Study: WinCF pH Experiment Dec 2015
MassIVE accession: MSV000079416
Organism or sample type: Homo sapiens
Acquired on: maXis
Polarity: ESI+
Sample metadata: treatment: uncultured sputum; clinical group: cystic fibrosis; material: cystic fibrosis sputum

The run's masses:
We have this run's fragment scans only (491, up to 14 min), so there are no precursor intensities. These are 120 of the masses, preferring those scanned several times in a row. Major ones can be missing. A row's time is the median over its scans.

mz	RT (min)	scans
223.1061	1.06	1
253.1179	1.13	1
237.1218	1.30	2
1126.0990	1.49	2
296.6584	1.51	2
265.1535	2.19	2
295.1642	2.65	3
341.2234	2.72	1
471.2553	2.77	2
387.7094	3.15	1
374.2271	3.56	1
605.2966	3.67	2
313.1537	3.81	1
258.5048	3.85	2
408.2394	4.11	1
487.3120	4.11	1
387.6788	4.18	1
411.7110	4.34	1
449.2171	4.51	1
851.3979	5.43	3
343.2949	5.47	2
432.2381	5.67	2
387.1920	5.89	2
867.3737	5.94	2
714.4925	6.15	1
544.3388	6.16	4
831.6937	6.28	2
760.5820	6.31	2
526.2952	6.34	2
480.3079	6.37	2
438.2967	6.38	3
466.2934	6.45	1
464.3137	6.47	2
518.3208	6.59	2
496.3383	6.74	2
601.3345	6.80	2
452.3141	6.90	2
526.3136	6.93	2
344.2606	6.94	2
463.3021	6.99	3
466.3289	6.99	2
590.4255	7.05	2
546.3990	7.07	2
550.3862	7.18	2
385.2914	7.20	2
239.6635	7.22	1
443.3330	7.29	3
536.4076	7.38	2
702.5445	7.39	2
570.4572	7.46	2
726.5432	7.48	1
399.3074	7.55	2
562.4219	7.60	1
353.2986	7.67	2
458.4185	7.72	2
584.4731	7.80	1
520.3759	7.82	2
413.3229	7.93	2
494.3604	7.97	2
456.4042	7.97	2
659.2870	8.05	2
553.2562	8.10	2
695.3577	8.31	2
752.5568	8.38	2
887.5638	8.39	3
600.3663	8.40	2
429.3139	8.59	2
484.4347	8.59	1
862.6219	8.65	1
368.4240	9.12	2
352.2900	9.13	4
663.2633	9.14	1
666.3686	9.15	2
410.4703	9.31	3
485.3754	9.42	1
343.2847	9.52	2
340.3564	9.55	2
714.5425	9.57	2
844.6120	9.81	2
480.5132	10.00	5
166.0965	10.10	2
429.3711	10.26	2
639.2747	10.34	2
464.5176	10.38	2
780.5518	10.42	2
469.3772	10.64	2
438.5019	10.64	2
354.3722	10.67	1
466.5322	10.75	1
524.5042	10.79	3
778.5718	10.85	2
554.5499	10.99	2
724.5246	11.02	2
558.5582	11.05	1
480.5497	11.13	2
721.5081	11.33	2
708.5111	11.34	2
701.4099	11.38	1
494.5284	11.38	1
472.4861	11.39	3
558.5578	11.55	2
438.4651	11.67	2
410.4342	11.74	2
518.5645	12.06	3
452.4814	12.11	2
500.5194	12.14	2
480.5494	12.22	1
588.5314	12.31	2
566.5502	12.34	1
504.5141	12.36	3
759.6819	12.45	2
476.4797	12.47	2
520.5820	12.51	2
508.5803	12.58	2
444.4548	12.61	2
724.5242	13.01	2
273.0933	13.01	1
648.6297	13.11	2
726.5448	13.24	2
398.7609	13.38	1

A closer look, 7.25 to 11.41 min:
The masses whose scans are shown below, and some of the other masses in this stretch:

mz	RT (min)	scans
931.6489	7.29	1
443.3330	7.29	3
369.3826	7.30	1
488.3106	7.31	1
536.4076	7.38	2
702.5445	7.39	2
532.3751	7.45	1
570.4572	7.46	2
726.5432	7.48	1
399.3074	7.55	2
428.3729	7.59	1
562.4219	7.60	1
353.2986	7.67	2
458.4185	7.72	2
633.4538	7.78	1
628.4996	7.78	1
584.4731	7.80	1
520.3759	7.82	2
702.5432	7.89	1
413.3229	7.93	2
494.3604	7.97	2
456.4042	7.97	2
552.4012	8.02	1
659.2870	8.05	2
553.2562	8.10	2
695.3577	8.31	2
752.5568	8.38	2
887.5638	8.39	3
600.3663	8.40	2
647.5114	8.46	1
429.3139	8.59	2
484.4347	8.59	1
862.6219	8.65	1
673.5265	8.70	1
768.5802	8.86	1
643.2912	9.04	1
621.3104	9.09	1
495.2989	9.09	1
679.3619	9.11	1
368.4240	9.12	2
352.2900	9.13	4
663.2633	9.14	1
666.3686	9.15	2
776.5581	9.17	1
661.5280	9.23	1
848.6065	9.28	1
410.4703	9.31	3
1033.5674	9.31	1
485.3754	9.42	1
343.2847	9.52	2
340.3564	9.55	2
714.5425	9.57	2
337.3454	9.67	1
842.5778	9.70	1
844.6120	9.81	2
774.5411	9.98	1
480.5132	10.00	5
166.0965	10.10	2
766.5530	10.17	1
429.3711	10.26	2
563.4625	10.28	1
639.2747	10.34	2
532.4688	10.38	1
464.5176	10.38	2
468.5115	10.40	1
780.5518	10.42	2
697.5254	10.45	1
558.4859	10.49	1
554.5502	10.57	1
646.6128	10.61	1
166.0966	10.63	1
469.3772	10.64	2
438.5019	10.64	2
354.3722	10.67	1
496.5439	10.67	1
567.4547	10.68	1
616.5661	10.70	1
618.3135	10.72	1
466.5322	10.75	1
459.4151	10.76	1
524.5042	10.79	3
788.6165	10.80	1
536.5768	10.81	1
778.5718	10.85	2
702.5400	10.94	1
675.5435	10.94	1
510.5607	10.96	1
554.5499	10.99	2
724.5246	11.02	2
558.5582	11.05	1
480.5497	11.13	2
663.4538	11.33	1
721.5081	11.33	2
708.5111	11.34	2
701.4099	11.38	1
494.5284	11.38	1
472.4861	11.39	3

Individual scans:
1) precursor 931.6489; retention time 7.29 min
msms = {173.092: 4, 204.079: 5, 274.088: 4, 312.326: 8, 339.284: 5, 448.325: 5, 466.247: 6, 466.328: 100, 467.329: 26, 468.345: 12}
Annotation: Tentatively the lipid LPE O-18:1 (C23H48NO6P, [2M+H]+). Another ion of the same compound would help confirm this. Estimated probability 0.62.

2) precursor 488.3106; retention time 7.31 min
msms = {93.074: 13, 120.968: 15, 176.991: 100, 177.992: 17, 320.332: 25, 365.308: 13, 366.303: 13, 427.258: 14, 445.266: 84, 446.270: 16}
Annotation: Appears at about the same time as scan 1, and together they fit one molecule, C23H48NO6P, as [2M+H]+ there and [M+Na]+ here. Tentatively the lipid LPE O-18:1 (C23H48NO6P, [M+Na]+). A better scan would help confirm this. Estimated probability 0.55.

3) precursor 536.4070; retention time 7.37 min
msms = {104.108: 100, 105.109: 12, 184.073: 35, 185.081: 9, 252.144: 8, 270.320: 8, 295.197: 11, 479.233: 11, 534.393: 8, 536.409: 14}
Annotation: Ion formula probably C28H59NO6P+. A better scan would help confirm this.

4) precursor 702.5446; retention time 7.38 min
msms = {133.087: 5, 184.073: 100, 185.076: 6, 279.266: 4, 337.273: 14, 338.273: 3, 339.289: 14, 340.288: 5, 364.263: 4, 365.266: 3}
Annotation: Assigned ions: 339.289 C21H39O3+, 337.273 C21H37O3+. Ion formula C39H77NO7P+; adduct and structure open. Estimated probability 0.96.

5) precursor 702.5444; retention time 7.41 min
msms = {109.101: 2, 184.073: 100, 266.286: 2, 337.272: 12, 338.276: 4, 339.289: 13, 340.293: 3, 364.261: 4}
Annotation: Fragment formulas: 339.289 C21H39O3+, 337.272 C21H37O3+. Ion formula C39H77NO7P+; adduct and structure open. Estimated probability 0.96.

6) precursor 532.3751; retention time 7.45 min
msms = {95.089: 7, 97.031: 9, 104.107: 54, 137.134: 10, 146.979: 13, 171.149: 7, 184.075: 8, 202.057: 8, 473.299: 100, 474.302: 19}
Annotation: By mass alone: 104.107 C5H14NO+. Often a marker: 104.107 (choline); isomers are possible. No formula scored well. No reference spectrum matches.

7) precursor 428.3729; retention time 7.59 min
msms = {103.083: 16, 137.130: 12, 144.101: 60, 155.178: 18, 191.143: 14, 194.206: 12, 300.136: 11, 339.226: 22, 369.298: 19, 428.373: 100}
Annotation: Mass differences fit C3H9N to 369.298. By mass alone: 155.178 C11H23+. No formula scored well. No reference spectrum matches.

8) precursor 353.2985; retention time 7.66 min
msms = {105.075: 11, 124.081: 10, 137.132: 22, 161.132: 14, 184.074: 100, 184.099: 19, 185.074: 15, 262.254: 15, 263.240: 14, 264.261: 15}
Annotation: By mass alone: 137.132 C10H17+. No formula scored well. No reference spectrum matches.

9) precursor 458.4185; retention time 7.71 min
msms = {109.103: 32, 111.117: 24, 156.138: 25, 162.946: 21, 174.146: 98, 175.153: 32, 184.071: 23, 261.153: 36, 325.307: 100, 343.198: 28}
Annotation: Assigned ions: 325.307 C21H41O2+, 156.138 C9H18NO+, 111.117 C8H15+. Ion formula probably C27H56NO4+. Much of the strong signal is not assigned to this ion.

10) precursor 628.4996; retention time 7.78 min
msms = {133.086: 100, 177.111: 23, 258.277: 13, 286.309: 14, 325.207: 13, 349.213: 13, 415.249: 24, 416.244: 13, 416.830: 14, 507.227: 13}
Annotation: Ion formula probably C32H70NO10+. A better scan would help confirm this. Estimated probability 0.69.
Ranked candidates for C32H66O10 [M+NH4]+:
  CCCCCCCCCCCCCCOCCOCCOCCOCCOCCOCCOCCOCCOCCO: 0.27
  other: 0.73

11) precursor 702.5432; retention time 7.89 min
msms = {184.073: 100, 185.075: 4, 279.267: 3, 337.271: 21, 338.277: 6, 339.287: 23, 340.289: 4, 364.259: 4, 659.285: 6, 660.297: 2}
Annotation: Ion formula C39H77NO7P+; adduct and structure open. Estimated probability 0.96.

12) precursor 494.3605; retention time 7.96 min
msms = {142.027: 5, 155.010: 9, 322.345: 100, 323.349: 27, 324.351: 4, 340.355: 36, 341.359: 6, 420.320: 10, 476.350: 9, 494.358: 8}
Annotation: Losses: H2O (water) to 476.350, C3H6O2 (methyl acetate or propionic acid) to 420.320. C25H52NO6P, [M+H]+: LPE O-20:1 or an isomer (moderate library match).

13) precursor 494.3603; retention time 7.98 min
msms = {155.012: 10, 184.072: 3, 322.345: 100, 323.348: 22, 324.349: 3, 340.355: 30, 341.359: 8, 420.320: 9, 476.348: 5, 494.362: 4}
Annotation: [M+H]+ of C25H52NO6P. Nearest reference: LPE O-20:1; the fit is partial. The chain is known only by its carbons and double bonds.

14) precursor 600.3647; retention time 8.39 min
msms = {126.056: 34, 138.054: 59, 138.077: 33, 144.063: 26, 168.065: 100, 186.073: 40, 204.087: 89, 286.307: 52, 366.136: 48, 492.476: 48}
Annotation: By mass alone: 126.056 C6H8NO2+. No formula scored well. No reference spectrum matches.

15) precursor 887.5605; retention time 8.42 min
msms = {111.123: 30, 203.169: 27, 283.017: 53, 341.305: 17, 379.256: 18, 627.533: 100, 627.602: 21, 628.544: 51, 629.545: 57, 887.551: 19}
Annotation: Probably PI 38:4, C47H83O13P, as [M+H]+. Estimated probability 0.75.

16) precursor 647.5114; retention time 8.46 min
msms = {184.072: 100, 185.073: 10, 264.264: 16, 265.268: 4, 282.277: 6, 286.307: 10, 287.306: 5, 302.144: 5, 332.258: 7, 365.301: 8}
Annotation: Level 3: SM 30:1;O2 | C35H71N2O6P | [M+H]+.

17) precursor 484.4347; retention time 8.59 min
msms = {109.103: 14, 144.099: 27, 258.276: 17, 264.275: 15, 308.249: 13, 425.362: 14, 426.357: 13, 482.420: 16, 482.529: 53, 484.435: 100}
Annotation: Mass differences fit C3H9N to 425.362. No formula scored well. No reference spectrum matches.

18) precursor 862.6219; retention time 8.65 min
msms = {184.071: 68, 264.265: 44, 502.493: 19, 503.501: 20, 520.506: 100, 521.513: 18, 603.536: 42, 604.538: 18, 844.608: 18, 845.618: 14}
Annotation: Level 3: PC 42:6 | C50H88NO8P | [M+H]+.

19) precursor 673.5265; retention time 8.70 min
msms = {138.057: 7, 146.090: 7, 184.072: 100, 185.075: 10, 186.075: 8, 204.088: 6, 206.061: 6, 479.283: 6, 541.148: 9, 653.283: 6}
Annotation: Lipid: SM 32:2;O2 (C37H73N2O6P, [M+H]+).

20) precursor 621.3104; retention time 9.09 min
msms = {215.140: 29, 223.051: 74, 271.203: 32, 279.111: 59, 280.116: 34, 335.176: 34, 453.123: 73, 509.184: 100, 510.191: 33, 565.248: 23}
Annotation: Likely formula C33H50O7P2 ([M+H]+, ion C33H51O7P2+). Estimated probability 0.94.
Ranked candidates for C33H50O7P2 [M+H]+:
  CC(C)(C)c1ccc(OP2OCC3(CO2)COP(=O)(Oc2ccc(C(C)(C)C)cc2C(C)(C)C)OC3)c(C(C)(C)C)c1: 0.45
  other: 0.55

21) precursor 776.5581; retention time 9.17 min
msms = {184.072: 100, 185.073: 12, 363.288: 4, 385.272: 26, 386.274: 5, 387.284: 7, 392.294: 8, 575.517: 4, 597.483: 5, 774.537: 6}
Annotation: Peaks explained: 392.294 C27H38NO+, 363.288 C23H39O3+. Ion formula probably C45H79NO7P+. Estimated probability 0.64.

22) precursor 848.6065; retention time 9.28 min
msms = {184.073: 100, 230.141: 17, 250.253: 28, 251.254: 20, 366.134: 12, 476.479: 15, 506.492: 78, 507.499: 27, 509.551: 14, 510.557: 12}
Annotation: Precursor ion composition C49H87NO8P+; no structure assigned.

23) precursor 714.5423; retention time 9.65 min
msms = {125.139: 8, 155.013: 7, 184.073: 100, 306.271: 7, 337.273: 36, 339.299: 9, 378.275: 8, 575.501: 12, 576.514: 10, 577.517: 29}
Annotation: Level 3: PC O-32:3 | C40H76NO7P | [M+H]+.

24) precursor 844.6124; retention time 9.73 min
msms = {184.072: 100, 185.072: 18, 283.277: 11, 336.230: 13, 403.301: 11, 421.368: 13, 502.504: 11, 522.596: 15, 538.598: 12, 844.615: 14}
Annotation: Level 3: PC O-42:8 | C50H86NO7P | [M+H]+.

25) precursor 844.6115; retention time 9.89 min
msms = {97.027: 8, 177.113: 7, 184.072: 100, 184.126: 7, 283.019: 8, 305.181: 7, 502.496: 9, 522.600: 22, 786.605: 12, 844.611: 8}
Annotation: Assigned product ions: 502.496 C34H64NO+, 97.027 C5H5O2+. Lipid: PC O-42:8 (C50H86NO7P, [M+H]+).

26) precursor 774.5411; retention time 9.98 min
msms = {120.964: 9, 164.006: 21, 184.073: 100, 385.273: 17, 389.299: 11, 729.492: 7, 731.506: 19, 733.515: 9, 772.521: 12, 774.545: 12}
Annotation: Ion formula probably C45H77NO7P+.

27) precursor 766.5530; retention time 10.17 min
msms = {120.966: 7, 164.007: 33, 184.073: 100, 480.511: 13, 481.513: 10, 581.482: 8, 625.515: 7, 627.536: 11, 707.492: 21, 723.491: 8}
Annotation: Peaks explained: 625.515 C34H74O7P+, 480.511 C32H66NO+. Ion formula probably C40H81NO10P+. Estimated probability 0.58.

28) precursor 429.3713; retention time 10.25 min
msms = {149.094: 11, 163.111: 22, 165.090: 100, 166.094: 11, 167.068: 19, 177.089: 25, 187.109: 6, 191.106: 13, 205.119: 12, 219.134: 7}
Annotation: Ion formula C29H49O2+; adduct and structure open. Estimated probability 0.98.
Ranked candidates for C29H48O2 [M+H]+:
  Cc1c(C)c2c(c(C)c1O)CCC(C)(C=CCC(C)CCCC(C)CCCC(C)C)O2: 0.26
  other: 0.74

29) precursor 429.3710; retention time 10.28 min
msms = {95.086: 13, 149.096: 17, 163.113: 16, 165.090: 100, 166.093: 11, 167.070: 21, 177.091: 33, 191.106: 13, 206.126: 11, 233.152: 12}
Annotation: Ion formula C29H49O2+; adduct and structure open. Estimated probability 0.96.

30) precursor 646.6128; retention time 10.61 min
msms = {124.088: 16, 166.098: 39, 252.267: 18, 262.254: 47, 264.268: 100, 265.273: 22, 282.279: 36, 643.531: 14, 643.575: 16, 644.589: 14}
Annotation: [M+H]+ of Cer 42:3;O2, C42H79NO3 (rule-based lipid annotation).

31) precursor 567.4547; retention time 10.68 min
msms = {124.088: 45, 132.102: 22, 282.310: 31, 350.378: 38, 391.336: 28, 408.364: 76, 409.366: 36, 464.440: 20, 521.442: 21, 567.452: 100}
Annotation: By mass alone: 132.102 C6H14NO2+. No formula scored well. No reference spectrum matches.

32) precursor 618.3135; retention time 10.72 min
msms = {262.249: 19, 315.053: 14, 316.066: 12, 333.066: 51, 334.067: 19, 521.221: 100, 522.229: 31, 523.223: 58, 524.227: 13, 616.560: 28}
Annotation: No formula scored well. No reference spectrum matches.

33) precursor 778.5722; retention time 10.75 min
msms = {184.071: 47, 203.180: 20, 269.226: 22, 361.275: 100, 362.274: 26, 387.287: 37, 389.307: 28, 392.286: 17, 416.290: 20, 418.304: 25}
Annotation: Ion formula C45H81NO7P+; adduct and structure open. Estimated probability 0.96.

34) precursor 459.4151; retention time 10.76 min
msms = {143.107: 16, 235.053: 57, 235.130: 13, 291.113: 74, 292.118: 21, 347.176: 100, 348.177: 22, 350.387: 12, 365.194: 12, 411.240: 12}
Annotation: No formula scored well. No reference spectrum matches.

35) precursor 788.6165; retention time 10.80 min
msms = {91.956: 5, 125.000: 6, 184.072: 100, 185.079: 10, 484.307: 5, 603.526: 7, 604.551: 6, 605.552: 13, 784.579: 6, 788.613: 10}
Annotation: Assigned product ions: 185.079 C9H13O4+, 125.000 C2H6O4P+. Probably PC 36:1, C44H86NO8P, as [M+H]+. Estimated probability 0.85.

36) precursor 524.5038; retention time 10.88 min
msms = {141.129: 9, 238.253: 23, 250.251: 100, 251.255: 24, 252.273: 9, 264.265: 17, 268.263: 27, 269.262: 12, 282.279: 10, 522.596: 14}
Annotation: Fragments: 268.263 C17H34NO+, 250.251 C17H32N+, 238.253 C16H32N+. Likely formula C33H65NO3 ([M+H]+, ion C33H66NO3+). Estimated probability 0.93.

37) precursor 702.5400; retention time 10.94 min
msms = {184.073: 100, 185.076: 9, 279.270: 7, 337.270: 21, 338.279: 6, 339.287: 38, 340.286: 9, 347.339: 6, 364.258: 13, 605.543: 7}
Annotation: Peaks explained: 364.258 C18H39NO4P+, 339.287 C21H39O3+, 338.279 C17H41NO3P+, 337.270 C21H37O3+. Ion formula C39H77NO7P+; adduct and structure open. Estimated probability 0.96. Class: Glycerophospholipids.

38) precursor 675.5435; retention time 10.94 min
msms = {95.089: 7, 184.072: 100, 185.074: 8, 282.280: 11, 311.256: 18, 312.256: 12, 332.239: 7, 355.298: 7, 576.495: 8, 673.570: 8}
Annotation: sphingomyelin; SM 32:1;O2; C37H75N2O6P; [M+H]+.

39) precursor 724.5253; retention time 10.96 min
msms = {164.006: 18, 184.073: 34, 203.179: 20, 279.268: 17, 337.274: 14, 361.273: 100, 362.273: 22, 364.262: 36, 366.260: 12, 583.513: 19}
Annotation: Fragment formulas: 361.273 C23H37O3+, 279.268 C19H35O+, 203.179 C15H23+. Ion formula C41H75NO7P+; adduct and structure open. Estimated probability 0.99.

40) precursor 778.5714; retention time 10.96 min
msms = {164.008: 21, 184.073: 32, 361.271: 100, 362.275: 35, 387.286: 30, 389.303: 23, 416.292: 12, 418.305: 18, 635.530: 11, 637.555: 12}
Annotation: Ion formula C45H81NO7P+; adduct and structure open. Estimated probability 0.98.

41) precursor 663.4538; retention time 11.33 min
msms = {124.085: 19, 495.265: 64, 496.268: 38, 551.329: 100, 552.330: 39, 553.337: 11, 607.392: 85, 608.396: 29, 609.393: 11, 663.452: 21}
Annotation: Mass differences fit C4H8 to 607.392. [M+H]+ of C42H63O4P, probably Tris(2,4-di-tert-butylphenyl)phosphate, CC(C)(C)c1ccc(OP(=O)(Oc2ccc(C(C)(C)C)cc2C(C)(C)C)Oc2ccc(C(C)(C)C)cc2C(C)(C)C)c(C(C)(C)C)c1. Estimated probability 0.79.
Ranked candidates for C42H63O4P [M+H]+:
  Tris(2,4-di-tert-butylphenyl)phosphate, CC(C)(C)c1ccc(OP(=O)(Oc2ccc(C(C)(C)C)cc2C(C)(C)C)Oc2ccc(C(C)(C)C)cc2C(C)(C)C)c(C(C)(C)C)c1: 0.79
  other: 0.21

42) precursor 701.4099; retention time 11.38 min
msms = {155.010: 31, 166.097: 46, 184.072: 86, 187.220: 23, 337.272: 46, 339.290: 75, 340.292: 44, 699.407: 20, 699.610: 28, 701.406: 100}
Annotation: Elutes with scan 41, and the two masses fit one molecule, C42H63O4P, as [M+H]+ there and [M+K]+ here. From this scan alone: No formula scored well. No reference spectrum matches.

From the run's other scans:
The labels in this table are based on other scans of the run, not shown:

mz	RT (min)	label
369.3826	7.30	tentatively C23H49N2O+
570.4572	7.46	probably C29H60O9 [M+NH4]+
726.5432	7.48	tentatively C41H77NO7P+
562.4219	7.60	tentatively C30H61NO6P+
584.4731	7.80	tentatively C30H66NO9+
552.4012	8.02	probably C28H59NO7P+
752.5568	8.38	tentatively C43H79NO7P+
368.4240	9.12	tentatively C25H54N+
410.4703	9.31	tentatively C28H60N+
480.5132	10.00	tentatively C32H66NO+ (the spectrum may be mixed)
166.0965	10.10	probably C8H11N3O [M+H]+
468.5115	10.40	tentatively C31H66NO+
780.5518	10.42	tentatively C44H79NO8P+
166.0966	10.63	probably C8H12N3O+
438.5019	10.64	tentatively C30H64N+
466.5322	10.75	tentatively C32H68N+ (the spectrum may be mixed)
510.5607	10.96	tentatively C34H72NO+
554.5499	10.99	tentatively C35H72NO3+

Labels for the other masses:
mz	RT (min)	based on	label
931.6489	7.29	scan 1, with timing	probably [2M+H]+ of the molecule that gives 488.3106 (tentatively LPE O-18:1)
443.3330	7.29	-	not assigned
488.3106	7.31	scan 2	tentatively LPE O-18:1, C23H48NO6P [M+Na]+
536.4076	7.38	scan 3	tentatively C28H59NO6P+
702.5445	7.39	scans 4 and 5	C39H77NO7P+
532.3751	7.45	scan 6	not assigned
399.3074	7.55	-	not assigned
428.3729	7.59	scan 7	not assigned
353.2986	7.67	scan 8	not assigned
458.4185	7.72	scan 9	tentatively C27H56NO4+ (the spectrum may be mixed)
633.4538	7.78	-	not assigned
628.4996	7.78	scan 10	tentatively C32H70NO10+
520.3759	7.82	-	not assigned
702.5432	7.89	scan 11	C39H77NO7P+
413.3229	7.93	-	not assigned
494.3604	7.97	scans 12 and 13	tentatively LPE O-20:1 or an isomer, C25H52NO6P [M+H]+
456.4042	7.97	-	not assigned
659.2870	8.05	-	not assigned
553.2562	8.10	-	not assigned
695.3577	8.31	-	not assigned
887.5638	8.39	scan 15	likely PI 38:4, C47H83O13P [M+H]+
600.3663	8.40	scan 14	not assigned
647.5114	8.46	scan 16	SM 30:1;O2, C35H71N2O6P [M+H]+
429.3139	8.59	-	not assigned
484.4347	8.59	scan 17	not assigned
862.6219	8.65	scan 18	PC 42:6, C50H88NO8P [M+H]+
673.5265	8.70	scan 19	SM 32:2;O2, C37H73N2O6P [M+H]+
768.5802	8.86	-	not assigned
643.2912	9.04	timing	probably [M+Na]+ of the molecule that gives 621.3104 (C33H50O7P2)
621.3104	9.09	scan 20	probably C33H50O7P2 [M+H]+
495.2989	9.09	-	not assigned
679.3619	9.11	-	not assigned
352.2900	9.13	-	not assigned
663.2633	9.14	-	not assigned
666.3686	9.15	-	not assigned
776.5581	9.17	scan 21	tentatively C45H79NO7P+
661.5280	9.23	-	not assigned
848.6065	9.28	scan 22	C49H87NO8P+
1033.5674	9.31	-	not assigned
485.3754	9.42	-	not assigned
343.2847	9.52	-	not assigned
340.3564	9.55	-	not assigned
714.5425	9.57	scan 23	PC O-32:3, C40H76NO7P [M+H]+
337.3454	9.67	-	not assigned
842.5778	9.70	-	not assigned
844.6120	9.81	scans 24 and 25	PC O-42:8, C50H86NO7P [M+H]+
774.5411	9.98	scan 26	tentatively C45H77NO7P+
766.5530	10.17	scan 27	tentatively C40H81NO10P+
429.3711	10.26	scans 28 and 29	C29H49O2+
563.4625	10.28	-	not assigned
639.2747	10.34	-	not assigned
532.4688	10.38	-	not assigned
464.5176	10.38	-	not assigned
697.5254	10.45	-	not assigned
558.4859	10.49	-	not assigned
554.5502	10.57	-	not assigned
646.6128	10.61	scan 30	Cer 42:3;O2, C42H79NO3 [M+H]+
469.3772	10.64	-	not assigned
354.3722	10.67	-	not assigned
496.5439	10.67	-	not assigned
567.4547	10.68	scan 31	not assigned
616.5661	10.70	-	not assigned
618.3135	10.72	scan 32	not assigned
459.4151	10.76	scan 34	not assigned
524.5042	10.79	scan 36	probably C33H65NO3 [M+H]+
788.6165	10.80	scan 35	likely PC 36:1, C44H86NO8P [M+H]+
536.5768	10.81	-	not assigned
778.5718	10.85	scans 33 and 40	C45H81NO7P+
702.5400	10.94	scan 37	C39H77NO7P+
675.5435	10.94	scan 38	SM 32:1;O2, C37H75N2O6P [M+H]+
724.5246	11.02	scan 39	C41H75NO7P+
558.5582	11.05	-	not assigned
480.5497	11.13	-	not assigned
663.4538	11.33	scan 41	likely Tris(2,4-di-tert-butylphenyl)phosphate, C42H63O4P [M+H]+, usually a lab contaminant
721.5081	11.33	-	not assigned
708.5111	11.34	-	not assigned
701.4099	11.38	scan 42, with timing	probably [M+K]+ of the molecule that gives 663.4538 (likely Tris(2,4-di-tert-butylphenyl)phosphate), usually a lab contaminant
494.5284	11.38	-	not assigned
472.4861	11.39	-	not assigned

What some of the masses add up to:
- At 7.31 min, 2 masses probably come from one molecule, tentatively LPE O-18:1 (C23H48NO6P): 488.3106 [M+Na]+ and 931.6489 [2M+H]+.
- At 9.09 min, 2 masses probably come from one molecule, C33H50O7P2: 621.3104 [M+H]+ and 643.2912 [M+Na]+.
- At 11.33 min, 2 masses probably come from one molecule, likely Tris(2,4-di-tert-butylphenyl)phosphate (C42H63O4P), usually a lab contaminant: 663.4538 [M+H]+ and 701.4099 [M+K]+.